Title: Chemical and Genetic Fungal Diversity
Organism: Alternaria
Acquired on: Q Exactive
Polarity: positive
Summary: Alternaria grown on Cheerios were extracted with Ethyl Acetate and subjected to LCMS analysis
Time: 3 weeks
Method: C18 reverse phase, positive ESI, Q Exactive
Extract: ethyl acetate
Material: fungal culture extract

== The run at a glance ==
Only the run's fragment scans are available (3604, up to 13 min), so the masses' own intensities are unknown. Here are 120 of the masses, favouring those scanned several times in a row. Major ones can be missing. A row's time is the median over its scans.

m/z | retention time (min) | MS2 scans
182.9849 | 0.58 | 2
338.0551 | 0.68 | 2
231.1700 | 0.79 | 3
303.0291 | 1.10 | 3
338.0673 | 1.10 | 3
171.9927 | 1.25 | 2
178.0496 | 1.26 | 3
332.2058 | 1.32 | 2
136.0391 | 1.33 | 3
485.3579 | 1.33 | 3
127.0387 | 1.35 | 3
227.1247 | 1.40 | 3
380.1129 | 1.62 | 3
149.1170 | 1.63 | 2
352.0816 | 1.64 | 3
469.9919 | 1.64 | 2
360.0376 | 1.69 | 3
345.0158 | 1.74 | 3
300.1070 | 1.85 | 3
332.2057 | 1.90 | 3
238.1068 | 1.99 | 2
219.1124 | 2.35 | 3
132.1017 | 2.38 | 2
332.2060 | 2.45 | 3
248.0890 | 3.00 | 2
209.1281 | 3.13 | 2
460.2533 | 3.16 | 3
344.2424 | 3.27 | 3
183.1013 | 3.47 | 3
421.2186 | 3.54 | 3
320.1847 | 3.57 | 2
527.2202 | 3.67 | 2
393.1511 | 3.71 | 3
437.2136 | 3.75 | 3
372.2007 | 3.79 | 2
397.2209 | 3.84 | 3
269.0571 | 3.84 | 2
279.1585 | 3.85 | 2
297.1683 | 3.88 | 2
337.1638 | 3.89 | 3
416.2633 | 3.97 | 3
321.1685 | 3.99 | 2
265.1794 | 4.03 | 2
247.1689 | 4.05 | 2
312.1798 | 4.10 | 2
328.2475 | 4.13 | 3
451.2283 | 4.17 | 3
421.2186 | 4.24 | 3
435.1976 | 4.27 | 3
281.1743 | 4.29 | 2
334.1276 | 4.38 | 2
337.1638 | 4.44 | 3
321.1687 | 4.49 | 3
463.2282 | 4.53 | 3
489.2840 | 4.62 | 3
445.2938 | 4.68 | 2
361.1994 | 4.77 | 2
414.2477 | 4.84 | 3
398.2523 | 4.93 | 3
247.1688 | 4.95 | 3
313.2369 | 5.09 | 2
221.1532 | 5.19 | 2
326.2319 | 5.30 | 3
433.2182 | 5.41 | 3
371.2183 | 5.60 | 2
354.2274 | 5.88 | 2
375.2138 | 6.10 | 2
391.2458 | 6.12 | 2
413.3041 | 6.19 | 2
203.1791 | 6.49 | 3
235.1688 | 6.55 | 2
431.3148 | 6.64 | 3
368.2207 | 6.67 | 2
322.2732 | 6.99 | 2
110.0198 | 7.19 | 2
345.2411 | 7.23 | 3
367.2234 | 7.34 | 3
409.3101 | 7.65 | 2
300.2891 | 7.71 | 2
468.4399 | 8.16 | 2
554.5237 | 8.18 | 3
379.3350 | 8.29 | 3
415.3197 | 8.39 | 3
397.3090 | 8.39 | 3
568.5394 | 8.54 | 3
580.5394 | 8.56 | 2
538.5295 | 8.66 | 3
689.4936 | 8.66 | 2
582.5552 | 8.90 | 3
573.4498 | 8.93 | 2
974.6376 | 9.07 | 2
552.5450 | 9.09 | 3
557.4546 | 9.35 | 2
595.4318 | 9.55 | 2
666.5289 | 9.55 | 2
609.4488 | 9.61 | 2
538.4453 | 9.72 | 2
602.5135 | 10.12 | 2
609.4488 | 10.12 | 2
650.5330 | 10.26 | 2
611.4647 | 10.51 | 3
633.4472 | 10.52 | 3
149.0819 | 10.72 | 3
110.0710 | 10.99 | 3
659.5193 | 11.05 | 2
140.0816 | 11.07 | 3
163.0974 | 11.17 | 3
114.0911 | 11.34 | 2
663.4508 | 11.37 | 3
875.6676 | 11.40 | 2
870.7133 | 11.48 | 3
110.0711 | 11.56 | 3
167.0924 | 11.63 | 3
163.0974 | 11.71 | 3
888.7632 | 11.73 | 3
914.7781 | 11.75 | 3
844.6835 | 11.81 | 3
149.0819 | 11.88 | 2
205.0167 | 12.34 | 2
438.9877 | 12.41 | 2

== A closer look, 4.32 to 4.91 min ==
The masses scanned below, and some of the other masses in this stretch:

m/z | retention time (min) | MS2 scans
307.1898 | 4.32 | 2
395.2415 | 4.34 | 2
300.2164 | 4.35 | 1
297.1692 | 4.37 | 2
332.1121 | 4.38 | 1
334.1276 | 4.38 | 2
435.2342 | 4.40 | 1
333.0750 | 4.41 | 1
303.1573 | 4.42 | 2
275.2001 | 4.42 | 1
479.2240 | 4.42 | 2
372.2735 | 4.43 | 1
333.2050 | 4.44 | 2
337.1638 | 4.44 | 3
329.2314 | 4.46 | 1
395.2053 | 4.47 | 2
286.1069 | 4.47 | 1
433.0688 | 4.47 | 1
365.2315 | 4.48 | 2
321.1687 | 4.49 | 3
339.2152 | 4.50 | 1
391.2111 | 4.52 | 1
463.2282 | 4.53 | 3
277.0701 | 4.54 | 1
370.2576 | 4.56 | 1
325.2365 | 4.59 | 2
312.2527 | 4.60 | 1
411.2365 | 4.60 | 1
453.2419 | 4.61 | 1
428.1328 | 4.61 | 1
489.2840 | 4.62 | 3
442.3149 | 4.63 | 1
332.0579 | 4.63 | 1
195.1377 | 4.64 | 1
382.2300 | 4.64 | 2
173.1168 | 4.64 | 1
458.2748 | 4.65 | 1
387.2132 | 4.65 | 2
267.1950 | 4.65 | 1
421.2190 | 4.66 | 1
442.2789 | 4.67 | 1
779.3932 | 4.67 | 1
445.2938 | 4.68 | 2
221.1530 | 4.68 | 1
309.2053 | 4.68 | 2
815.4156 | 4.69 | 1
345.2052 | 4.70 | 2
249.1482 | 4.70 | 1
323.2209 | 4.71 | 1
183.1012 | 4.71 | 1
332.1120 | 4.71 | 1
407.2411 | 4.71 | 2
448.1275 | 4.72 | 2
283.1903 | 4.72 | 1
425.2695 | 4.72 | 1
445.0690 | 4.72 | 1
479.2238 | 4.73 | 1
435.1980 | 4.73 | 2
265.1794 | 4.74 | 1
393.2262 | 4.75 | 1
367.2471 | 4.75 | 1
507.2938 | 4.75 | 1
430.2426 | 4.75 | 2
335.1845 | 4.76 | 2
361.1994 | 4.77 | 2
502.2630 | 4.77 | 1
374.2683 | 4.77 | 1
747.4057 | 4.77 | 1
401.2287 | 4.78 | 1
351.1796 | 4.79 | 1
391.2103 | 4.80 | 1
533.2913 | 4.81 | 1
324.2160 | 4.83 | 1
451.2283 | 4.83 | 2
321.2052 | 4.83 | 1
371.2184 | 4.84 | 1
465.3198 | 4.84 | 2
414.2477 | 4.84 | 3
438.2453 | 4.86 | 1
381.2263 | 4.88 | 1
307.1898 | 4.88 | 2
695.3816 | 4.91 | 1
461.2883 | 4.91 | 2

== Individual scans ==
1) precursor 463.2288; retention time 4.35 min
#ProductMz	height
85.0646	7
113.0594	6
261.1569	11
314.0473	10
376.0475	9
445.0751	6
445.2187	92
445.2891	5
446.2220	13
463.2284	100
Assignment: Likely formula C23H36O8 ([M+Na]+, ion C23H36NaO8+).
Peak assignments:
- 463.2284: precursor
- 445.2187: C23H34NaO7+ (H2O lost)
- 113.0594: C6H9O2+
- 85.0646: C5H9O+

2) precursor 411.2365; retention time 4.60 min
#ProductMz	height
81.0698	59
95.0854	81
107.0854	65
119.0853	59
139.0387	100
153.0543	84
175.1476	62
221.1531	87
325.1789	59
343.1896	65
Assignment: Likely formula C22H34O7 ([M+H]+, ion C22H35O7+).
Peak assignments:
- 343.1896: C21H27O4+
- 325.1789: C21H25O3+
- 221.1531: C14H21O2+ (C8H14O5 lost)
- 175.1476: C13H19+
- 153.0543: C8H9O3+
- 139.0387: C7H7O3+
- 119.0853: C9H11+
- 107.0854: C8H11+
- 95.0854: C7H11+
- 81.0698: C6H9+

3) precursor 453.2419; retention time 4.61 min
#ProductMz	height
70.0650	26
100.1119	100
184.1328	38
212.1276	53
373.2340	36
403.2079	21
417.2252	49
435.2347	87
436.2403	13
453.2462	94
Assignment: Small ions: 100.1119 C6H14N+, 70.0650 C4H8N+.

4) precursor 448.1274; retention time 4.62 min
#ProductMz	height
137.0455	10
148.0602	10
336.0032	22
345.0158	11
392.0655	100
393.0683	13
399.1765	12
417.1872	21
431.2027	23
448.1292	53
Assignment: Neutral losses: C4H8 to 392.0655. Small ions: 148.0602 C5H10NO4+, 137.0455 C5H5N4O+. Candidate ion formulas, none certain: C18H28NO8P2+, score 0.13; C19H22N5O6S+, score 0.10.

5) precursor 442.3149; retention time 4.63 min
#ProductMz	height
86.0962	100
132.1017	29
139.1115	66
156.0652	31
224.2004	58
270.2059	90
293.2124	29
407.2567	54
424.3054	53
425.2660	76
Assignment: Likely formula C24H43NO6 ([M+H]+, ion C24H44NO6+).
Peak assignments:
- 424.3054: C24H42NO5+ (H2O lost)
- 293.2124: C21H27N+•
- 270.2059: C15H28NO3+ (C9H16O3 lost)
- 224.2004: C14H26NO+
- 156.0652: C7H10NO3+
- 139.1115: C9H15O+
- 132.1017: C6H14NO2+
- 86.0962: C5H12N+

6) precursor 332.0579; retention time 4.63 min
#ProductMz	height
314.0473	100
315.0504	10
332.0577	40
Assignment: Ion formula probably C16H14NO5S+.
Chance of each structure for C16H13NO5S [M+H]+:
- Altenusinoide B, COc1cc(O)c(C(=O)O)c(-c2cc(O)c3ncsc3c2C)c1, p=0.17
- Altenusinoide A, COc1cc(O)c(C(=O)O)c(-c2c(C)cc(O)c3ncsc23)c1, p=0.10
- none of these, p=0.73
Peak assignments:
- 332.0577: precursor
- 314.0473: C16H12NO4S+ (H2O lost)

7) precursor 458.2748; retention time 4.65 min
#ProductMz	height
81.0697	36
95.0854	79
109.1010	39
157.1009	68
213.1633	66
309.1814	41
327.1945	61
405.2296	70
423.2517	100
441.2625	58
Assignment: Ion formula probably C24H36N5O4+. This ion alone may not settle the call.
Peak assignments:
- 327.1945: C21H27O3+ (C3H9N5O lost)
- 213.1633: C16H21+
- 157.1009: C12H13+
- 109.1010: C8H13+
- 95.0854: C7H11+
- 81.0697: C6H9+

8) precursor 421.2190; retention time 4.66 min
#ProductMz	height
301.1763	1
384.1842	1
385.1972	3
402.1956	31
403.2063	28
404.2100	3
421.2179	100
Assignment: Likely formula C21H34O7 ([M+Na]+, ion C21H34NaO7+).

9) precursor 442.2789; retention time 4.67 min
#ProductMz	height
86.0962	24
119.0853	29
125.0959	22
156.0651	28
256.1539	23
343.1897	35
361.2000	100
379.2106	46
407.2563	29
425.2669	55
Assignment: The ion is C23H40NO7+.
Peak assignments:
- 379.2106: C21H31O6+
- 361.2000: C21H29O5+
- 343.1897: C21H27O4+
- 256.1539: C13H22NO4+ (C10H18O3 lost)
- 156.0651: C7H10NO3+
- 125.0959: C8H13O+
- 119.0853: C9H11+

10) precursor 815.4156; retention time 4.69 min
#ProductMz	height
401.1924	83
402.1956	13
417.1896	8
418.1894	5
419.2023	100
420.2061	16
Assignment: Ion formula probably C42H64NaO14+.
Peak assignments:
- 419.2023: C21H32NaO7+
- 417.1896: C23H29O7+
- 401.1924: C21H30NaO6+

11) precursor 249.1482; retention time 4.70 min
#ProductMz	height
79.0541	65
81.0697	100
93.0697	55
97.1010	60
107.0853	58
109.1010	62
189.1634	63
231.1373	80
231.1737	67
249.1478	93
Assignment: Likely formula C15H20O3 ([M+H]+, ion C15H21O3+).
Chance of each structure for C15H20O3 [M+H]+:
- Atractylenolide III, C=C1CCCC2(C)CC3(O)OC(=O)C(C)=C3CC12, p=0.17
- none of these, p=0.83
Peak assignments:
- 249.1478: precursor
- 231.1373: C15H19O2+ (H2O lost)
- 109.1010: C8H13+ (C7H8O3 lost)
- 107.0853: C8H11+ (C7H10O3 lost)
- 97.1010: C7H13+ (C8H8O3 lost)
- 93.0697: C7H9+ (C8H12O3 lost)
- 81.0697: C6H9+ (C9H12O3 lost)
- 79.0541: C6H7+ (C9H14O3 lost)

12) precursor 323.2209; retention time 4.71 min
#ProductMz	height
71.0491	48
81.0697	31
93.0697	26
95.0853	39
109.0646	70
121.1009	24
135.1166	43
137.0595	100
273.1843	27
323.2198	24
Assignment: The ion is C19H31O4+.
Peak assignments:
- 323.2198: precursor
- 273.1843: C18H25O2+
- 137.0595: C8H9O2+ (C11H22O2 lost)
- 135.1166: C10H15+ (C9H16O4 lost)
- 109.0646: C7H9O+
- 95.0853: C7H11+
- 93.0697: C7H9+
- 81.0697: C6H9+
- 71.0491: C4H7O+

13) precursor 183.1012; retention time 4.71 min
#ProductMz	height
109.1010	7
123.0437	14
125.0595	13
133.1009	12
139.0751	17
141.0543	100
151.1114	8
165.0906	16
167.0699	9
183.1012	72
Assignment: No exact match. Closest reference: 2-Methyl-5-(prop-1-en-2-yl)cyclohex-3-enone, C=C(C)C1C=CC(C)C(=O)C1 ([M+H]+ 151.1117), shifted by +31.9898 (+O2). 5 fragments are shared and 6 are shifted. That gives C10H14O3 ([M+H]+). Treat the relationship as a lead only.
Peak assignments:
- 183.1012: precursor
- 165.0906: C10H13O2+ (H2O lost)
- 141.0543: C7H9O3+ (C3H6 lost)
- 139.0751: C8H11O2+ (C2H4O lost)
- 125.0595: C7H9O2+ (C3H6O lost)
- 123.0437: C7H7O2+ (C3H8O lost)
- 109.1010: C8H13+ (C2H2O3 lost)

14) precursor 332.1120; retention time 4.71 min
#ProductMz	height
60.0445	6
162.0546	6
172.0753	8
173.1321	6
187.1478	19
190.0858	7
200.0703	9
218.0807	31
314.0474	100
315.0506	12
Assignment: The ion is C17H18NO6+. This scan alone may not settle the call. Much of the strong signal is not assigned to this ion.

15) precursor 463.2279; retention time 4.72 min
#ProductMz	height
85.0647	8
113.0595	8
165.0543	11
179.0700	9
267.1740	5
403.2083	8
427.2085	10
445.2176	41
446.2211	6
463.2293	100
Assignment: Likely formula C23H36O8 ([M+Na]+, ion C23H36NaO8+).
Peak assignments:
- 463.2293: precursor
- 445.2176: C23H34NaO7+ (H2O lost)
- 403.2083: C21H32NaO6+ (C2H4O2 lost)
- 179.0700: C10H11O3+
- 165.0543: C9H9O3+
- 113.0595: C6H9O2+
- 85.0647: C5H9O+

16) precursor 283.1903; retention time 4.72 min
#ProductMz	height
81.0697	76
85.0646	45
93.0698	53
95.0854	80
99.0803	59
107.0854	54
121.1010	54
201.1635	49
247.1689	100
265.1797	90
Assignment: The ion is C16H27O4+.
Peak assignments:
- 265.1797: C16H25O3+ (H2O lost)
- 247.1689: C16H23O2+ (2 H2O lost)
- 201.1635: C15H21+
- 107.0854: C8H11+ (C8H16O4 lost)
- 99.0803: C6H11O+ (C10H16O3 lost)
- 95.0854: C7H11+ (C9H16O4 lost)
- 93.0698: C7H9+ (C9H18O4 lost)
- 85.0646: C5H9O+ (C11H18O3 lost)
- 81.0697: C6H9+

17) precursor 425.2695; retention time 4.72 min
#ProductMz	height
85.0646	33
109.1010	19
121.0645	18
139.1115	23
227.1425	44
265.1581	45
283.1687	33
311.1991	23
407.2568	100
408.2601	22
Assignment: Small ions: 139.1115 C9H15O+, 121.0645 C8H9O+, 109.1010 C8H13+, 85.0646 C5H9O+. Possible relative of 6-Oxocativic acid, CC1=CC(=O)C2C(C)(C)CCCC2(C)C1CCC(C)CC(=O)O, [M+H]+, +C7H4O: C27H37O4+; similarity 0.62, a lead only.

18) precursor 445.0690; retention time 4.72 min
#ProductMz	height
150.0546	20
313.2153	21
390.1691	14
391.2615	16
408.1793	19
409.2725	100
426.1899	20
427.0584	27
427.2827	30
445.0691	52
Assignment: Ion formula probably C20H17N2O8S+. This scan alone may not settle the call. Much of the strong signal is not assigned to this ion.

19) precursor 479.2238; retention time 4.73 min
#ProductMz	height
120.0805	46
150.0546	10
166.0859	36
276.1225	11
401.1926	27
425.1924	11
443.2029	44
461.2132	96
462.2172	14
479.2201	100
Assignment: Neutral losses: H2O to 461.2132, 2 H2O to 443.2029, 3 H2O to 425.1924. Small ions: 120.0805 C8H10N+.

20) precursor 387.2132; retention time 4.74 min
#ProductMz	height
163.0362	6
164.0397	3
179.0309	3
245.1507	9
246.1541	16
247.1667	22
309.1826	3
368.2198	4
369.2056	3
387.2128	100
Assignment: Likely formula C21H32O5 ([M+Na]+, ion C21H32NaO5+).
Peak assignments:
- 387.2128: precursor
- 309.1826: C19H26NaO2+ (C2H6O3 lost)
- 247.1667: C14H24NaO2+ (C7H8O3 lost)
- 245.1507: C14H22NaO2+ (C7H10O3 lost)
- 179.0309: C7H8NaO4+
- 163.0362: C7H8NaO3+

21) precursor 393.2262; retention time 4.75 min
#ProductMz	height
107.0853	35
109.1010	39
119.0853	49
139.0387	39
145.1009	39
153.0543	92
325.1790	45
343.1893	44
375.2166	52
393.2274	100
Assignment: The ion is C22H33O6+.
Peak assignments:
- 393.2274: precursor
- 375.2166: C22H31O5+ (H2O lost)
- 343.1893: C21H27O4+
- 325.1790: C21H25O3+
- 153.0543: C8H9O3+
- 145.1009: C11H13+
- 139.0387: C7H7O3+
- 119.0853: C9H11+
- 109.1010: C8H13+
- 107.0853: C8H11+

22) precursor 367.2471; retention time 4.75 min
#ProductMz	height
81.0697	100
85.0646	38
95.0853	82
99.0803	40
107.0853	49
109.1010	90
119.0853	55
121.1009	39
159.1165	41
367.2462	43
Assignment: The ion is C21H35O5+.
Peak assignments:
- 367.2462: precursor
- 159.1165: C12H15+
- 119.0853: C9H11+
- 109.1010: C8H13+
- 107.0853: C8H11+
- 99.0803: C6H11O+
- 95.0853: C7H11+
- 85.0646: C5H9O+
- 81.0697: C6H9+

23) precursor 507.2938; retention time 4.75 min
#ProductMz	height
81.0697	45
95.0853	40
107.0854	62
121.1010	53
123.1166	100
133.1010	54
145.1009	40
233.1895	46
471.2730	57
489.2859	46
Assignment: The ion is C28H43O8+.
Peak assignments:
- 471.2730: C28H39O6+ (2 H2O lost)
- 233.1895: C16H25O+
- 145.1009: C11H13+
- 123.1166: C9H15+
- 107.0854: C8H11+
- 95.0853: C7H11+
- 81.0697: C6H9+

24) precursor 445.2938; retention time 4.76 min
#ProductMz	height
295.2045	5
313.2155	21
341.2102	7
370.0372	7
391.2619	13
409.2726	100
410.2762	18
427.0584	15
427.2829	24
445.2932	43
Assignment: The ion is C27H41O5+.
Peak assignments:
- 445.2932: precursor
- 427.2829: C27H39O4+ (H2O lost)
- 409.2726: C27H37O3+ (2 H2O lost)
- 391.2619: C27H35O2+ (3 H2O lost)
- 341.2102: C22H29O3+ (C5H12O2 lost)
- 313.2155: C21H29O2+ (C6H12O3 lost)
- 295.2045: C21H27O+ (C6H14O4 lost)

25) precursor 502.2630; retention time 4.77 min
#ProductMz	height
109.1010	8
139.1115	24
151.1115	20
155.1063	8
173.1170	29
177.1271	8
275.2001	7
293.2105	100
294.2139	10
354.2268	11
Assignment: Ion formula probably C24H40NO10+.
Peak assignments:
- 354.2268: C19H32NO5+ (C5H8O5 lost)
- 293.2105: C18H29O3+
- 275.2001: C18H27O2+
- 177.1271: C12H17O+
- 173.1170: C9H17O3+
- 155.1063: C9H15O2+
- 151.1115: C10H15O+
- 139.1115: C9H15O+
- 109.1010: C8H13+

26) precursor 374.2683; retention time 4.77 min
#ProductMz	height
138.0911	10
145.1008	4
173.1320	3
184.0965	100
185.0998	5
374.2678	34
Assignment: Candidate ion formulas, none certain: C23H36NO3+, score 0.59. Top candidate: [M+H]+ of C23H35NO3. Under C23H36NO3+: fragments: 184.0965 C9H14NO3+, 138.0911 C8H12NO+.

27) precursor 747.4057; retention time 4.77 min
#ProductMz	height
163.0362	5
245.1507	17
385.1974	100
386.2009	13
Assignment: The ion is C42H60NaO10+. Class: Naphthopyrans.
Peak assignments:
- 385.1974: C21H30NaO5+
- 245.1507: C14H22NaO2+
- 163.0362: C7H8NaO3+

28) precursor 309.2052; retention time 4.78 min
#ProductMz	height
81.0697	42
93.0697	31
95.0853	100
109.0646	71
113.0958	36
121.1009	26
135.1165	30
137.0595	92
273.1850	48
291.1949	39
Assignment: The ion is C18H29O4+.
Peak assignments:
- 291.1949: C18H27O3+ (H2O lost)
- 273.1850: C18H25O2+ (2 H2O lost)
- 137.0595: C8H9O2+ (C10H20O2 lost)
- 135.1165: C10H15+ (C8H14O4 lost)
- 113.0958: C7H13O+ (C11H16O3 lost)
- 109.0646: C7H9O+
- 95.0853: C7H11+
- 93.0697: C7H9+
- 81.0697: C6H9+

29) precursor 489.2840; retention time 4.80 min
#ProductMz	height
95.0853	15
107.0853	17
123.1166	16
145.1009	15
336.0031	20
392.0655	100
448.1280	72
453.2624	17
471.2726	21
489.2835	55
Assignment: Ion formula probably C28H41O7+. This scan alone may not settle the call.
Peak assignments:
- 489.2835: precursor
- 471.2726: C28H39O6+ (H2O lost)
- 453.2624: C28H37O5+ (2 H2O lost)
- 145.1009: C11H13+
- 123.1166: C9H15+
- 107.0853: C8H11+
- 95.0853: C7H11+

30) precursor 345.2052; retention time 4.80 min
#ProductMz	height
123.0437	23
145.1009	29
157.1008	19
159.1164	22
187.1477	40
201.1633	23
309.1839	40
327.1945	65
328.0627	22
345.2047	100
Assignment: The ion is C21H29O4+.
Peak assignments:
- 345.2047: precursor
- 327.1945: C21H27O3+ (H2O lost)
- 309.1839: C21H25O2+ (2 H2O lost)
- 201.1633: C15H21+ (C6H8O4 lost)
- 187.1477: C14H19+ (C7H10O4 lost)
- 159.1164: C12H15+ (C9H14O4 lost)
- 157.1008: C12H13+ (C9H16O4 lost)
- 145.1009: C11H13+
- 123.0437: C7H7O2+

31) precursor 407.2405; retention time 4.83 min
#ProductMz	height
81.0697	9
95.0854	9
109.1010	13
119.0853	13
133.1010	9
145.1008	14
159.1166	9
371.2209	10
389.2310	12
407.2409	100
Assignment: Likely formula C23H34O6 ([M+H]+, ion C23H35O6+).
Peak assignments:
- 407.2409: precursor
- 389.2310: C23H33O5+ (H2O lost)
- 371.2209: C23H31O4+ (2 H2O lost)
- 159.1166: C12H15+
- 145.1008: C11H13+
- 119.0853: C9H11+
- 109.1010: C8H13+
- 95.0854: C7H11+
- 81.0697: C6H9+

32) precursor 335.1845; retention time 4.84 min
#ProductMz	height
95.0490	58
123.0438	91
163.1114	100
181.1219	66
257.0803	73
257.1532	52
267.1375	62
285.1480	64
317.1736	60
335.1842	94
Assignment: Likely formula C19H26O5 ([M+H]+, ion C19H27O5+).
Chance of each structure for C19H26O5 [M+H]+:
- Methyl nortricycloalternarate, COC(=O)CCC(C)C1=CCC2(C)OC3=C(CC12)C(=O)CCC3O, p=0.06
- COC1CCC(=O)C2=C1OC1(C)CC=C(C(C)CCC(=O)O)C1C2 (in silico), p=0.04
- none of these, p=0.90
Peak assignments:
- 335.1842: precursor
- 317.1736: C19H25O4+ (H2O lost)
- 285.1480: C18H21O3+
- 267.1375: C18H19O2+
- 257.1532: C17H21O2+ (C2H6O3 lost)
- 181.1219: C11H17O2+ (C8H10O3 lost)
- 163.1114: C11H15O+ (C8H12O4 lost)
- 123.0438: C7H7O2+
- 95.0490: C6H7O+

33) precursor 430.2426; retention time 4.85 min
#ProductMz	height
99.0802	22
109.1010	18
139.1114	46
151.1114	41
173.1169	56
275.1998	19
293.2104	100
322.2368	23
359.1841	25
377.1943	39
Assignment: Ion formula probably C21H36NO8+. This ion alone may not settle the call.
Peak assignments:
- 377.1943: C21H29O6+ (2 H2O + NH3 lost)
- 359.1841: C21H27O5+
- 322.2368: C19H32NO3+ (C2H4O5 lost)
- 293.2104: C18H29O3+ (C3H7NO5 lost)
- 275.1998: C18H27O2+ (C3H9NO6 lost)
- 173.1169: C9H17O3+
- 151.1114: C10H15O+
- 139.1114: C9H15O+
- 109.1010: C8H13+
- 99.0802: C6H11O+

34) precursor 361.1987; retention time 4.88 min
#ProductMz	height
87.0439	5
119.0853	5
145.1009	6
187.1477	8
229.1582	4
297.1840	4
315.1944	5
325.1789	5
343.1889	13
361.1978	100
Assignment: Neutral losses: H2O to 343.1889, 2 H2O to 325.1789, CH2O2 to 315.1944, CH2O2 + H2O to 297.1840. Small ions: 145.1009 C11H13+, 119.0853 C9H11+, 87.0439 C4H7O2+. Candidate ion formulas, none certain: C16H30ClN4O3+, score 0.13. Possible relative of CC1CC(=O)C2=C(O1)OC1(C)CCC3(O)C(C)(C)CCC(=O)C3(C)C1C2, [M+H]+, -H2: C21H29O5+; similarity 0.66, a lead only.

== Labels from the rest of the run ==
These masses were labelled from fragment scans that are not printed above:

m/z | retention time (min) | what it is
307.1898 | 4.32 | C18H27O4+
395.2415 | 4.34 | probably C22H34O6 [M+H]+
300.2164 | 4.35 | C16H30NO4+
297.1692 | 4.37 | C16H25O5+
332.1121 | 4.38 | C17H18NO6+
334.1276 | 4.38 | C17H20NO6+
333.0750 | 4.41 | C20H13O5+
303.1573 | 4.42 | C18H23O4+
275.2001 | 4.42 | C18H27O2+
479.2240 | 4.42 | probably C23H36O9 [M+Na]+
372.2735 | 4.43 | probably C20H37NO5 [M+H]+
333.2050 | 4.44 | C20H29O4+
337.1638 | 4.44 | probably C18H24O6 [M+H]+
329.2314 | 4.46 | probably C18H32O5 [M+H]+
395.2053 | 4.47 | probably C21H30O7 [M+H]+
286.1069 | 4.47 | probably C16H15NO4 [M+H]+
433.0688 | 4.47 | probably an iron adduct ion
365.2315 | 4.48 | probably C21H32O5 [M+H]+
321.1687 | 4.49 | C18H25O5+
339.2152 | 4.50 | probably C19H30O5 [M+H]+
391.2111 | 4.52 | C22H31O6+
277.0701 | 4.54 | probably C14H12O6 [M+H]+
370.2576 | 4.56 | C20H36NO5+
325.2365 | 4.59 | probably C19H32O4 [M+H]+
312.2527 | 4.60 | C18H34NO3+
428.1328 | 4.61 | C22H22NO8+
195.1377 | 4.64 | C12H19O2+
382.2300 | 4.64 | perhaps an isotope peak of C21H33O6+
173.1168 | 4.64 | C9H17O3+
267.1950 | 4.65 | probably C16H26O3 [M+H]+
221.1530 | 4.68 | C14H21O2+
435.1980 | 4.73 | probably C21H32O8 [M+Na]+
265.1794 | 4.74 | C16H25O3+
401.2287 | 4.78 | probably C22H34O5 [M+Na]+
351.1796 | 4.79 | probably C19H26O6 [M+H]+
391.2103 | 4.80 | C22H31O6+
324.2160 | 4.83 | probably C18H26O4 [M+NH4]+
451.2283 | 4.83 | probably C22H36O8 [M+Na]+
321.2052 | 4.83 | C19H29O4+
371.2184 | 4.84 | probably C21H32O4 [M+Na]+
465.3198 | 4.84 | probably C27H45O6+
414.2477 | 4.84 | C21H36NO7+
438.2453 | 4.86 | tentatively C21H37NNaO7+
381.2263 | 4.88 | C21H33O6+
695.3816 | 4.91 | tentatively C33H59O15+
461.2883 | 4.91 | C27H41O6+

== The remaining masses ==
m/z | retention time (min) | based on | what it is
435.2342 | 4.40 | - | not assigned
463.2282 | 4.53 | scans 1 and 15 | probably C23H36O8 [M+Na]+
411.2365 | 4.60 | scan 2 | probably C22H34O7 [M+H]+
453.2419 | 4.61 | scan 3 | not assigned
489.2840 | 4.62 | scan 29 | tentatively C28H41O7+
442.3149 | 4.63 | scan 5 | probably C24H43NO6 [M+H]+
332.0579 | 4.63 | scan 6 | tentatively C16H14NO5S+
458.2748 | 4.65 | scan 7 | tentatively C24H36N5O4+
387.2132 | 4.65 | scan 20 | probably C21H32O5 [M+Na]+
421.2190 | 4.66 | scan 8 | probably C21H34O7 [M+Na]+
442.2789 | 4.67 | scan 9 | C23H40NO7+
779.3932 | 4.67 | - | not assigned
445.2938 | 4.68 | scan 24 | C27H41O5+
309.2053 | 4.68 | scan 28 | C18H29O4+
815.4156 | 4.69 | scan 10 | tentatively C42H64NaO14+
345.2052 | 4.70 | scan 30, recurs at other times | C21H29O4+ (perhaps background, or a peak's tail)
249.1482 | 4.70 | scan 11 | probably C15H20O3 [M+H]+
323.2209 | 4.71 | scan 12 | C19H31O4+
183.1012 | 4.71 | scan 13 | probably C10H14O3 [M+H]+
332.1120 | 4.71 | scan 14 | probably C17H18NO6+ (the spectrum may be mixed)
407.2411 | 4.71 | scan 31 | probably C23H34O6 [M+H]+
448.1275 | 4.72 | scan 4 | not assigned
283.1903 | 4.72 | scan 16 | C16H27O4+
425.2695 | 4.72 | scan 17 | not assigned
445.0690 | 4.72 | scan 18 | tentatively C20H17N2O8S+ (the spectrum may be mixed)
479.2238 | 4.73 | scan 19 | not assigned
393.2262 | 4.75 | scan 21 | C22H33O6+
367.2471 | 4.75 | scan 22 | C21H35O5+
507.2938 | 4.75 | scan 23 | C28H43O8+
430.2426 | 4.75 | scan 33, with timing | probably [M+NH4]+ of the molecule that gives 435.1980 (C21H32O8)
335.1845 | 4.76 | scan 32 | probably C19H26O5 [M+H]+
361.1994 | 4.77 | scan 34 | not assigned
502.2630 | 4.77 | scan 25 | tentatively C24H40NO10+
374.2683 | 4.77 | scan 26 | not assigned
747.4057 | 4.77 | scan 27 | C42H60NaO10+
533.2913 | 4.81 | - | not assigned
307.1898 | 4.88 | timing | probably [M+H]+ of the molecule that gives 324.2160 (C18H26O4)

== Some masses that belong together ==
- At 4.73 min, 2 masses probably come from one molecule, C21H32O8: 435.1980 [M+Na]+ and 430.2426 [M+NH4]+.
- At 4.83 min, 2 masses probably come from one molecule, C18H26O4: 324.2160 [M+NH4]+ and 307.1898 [M+H]+.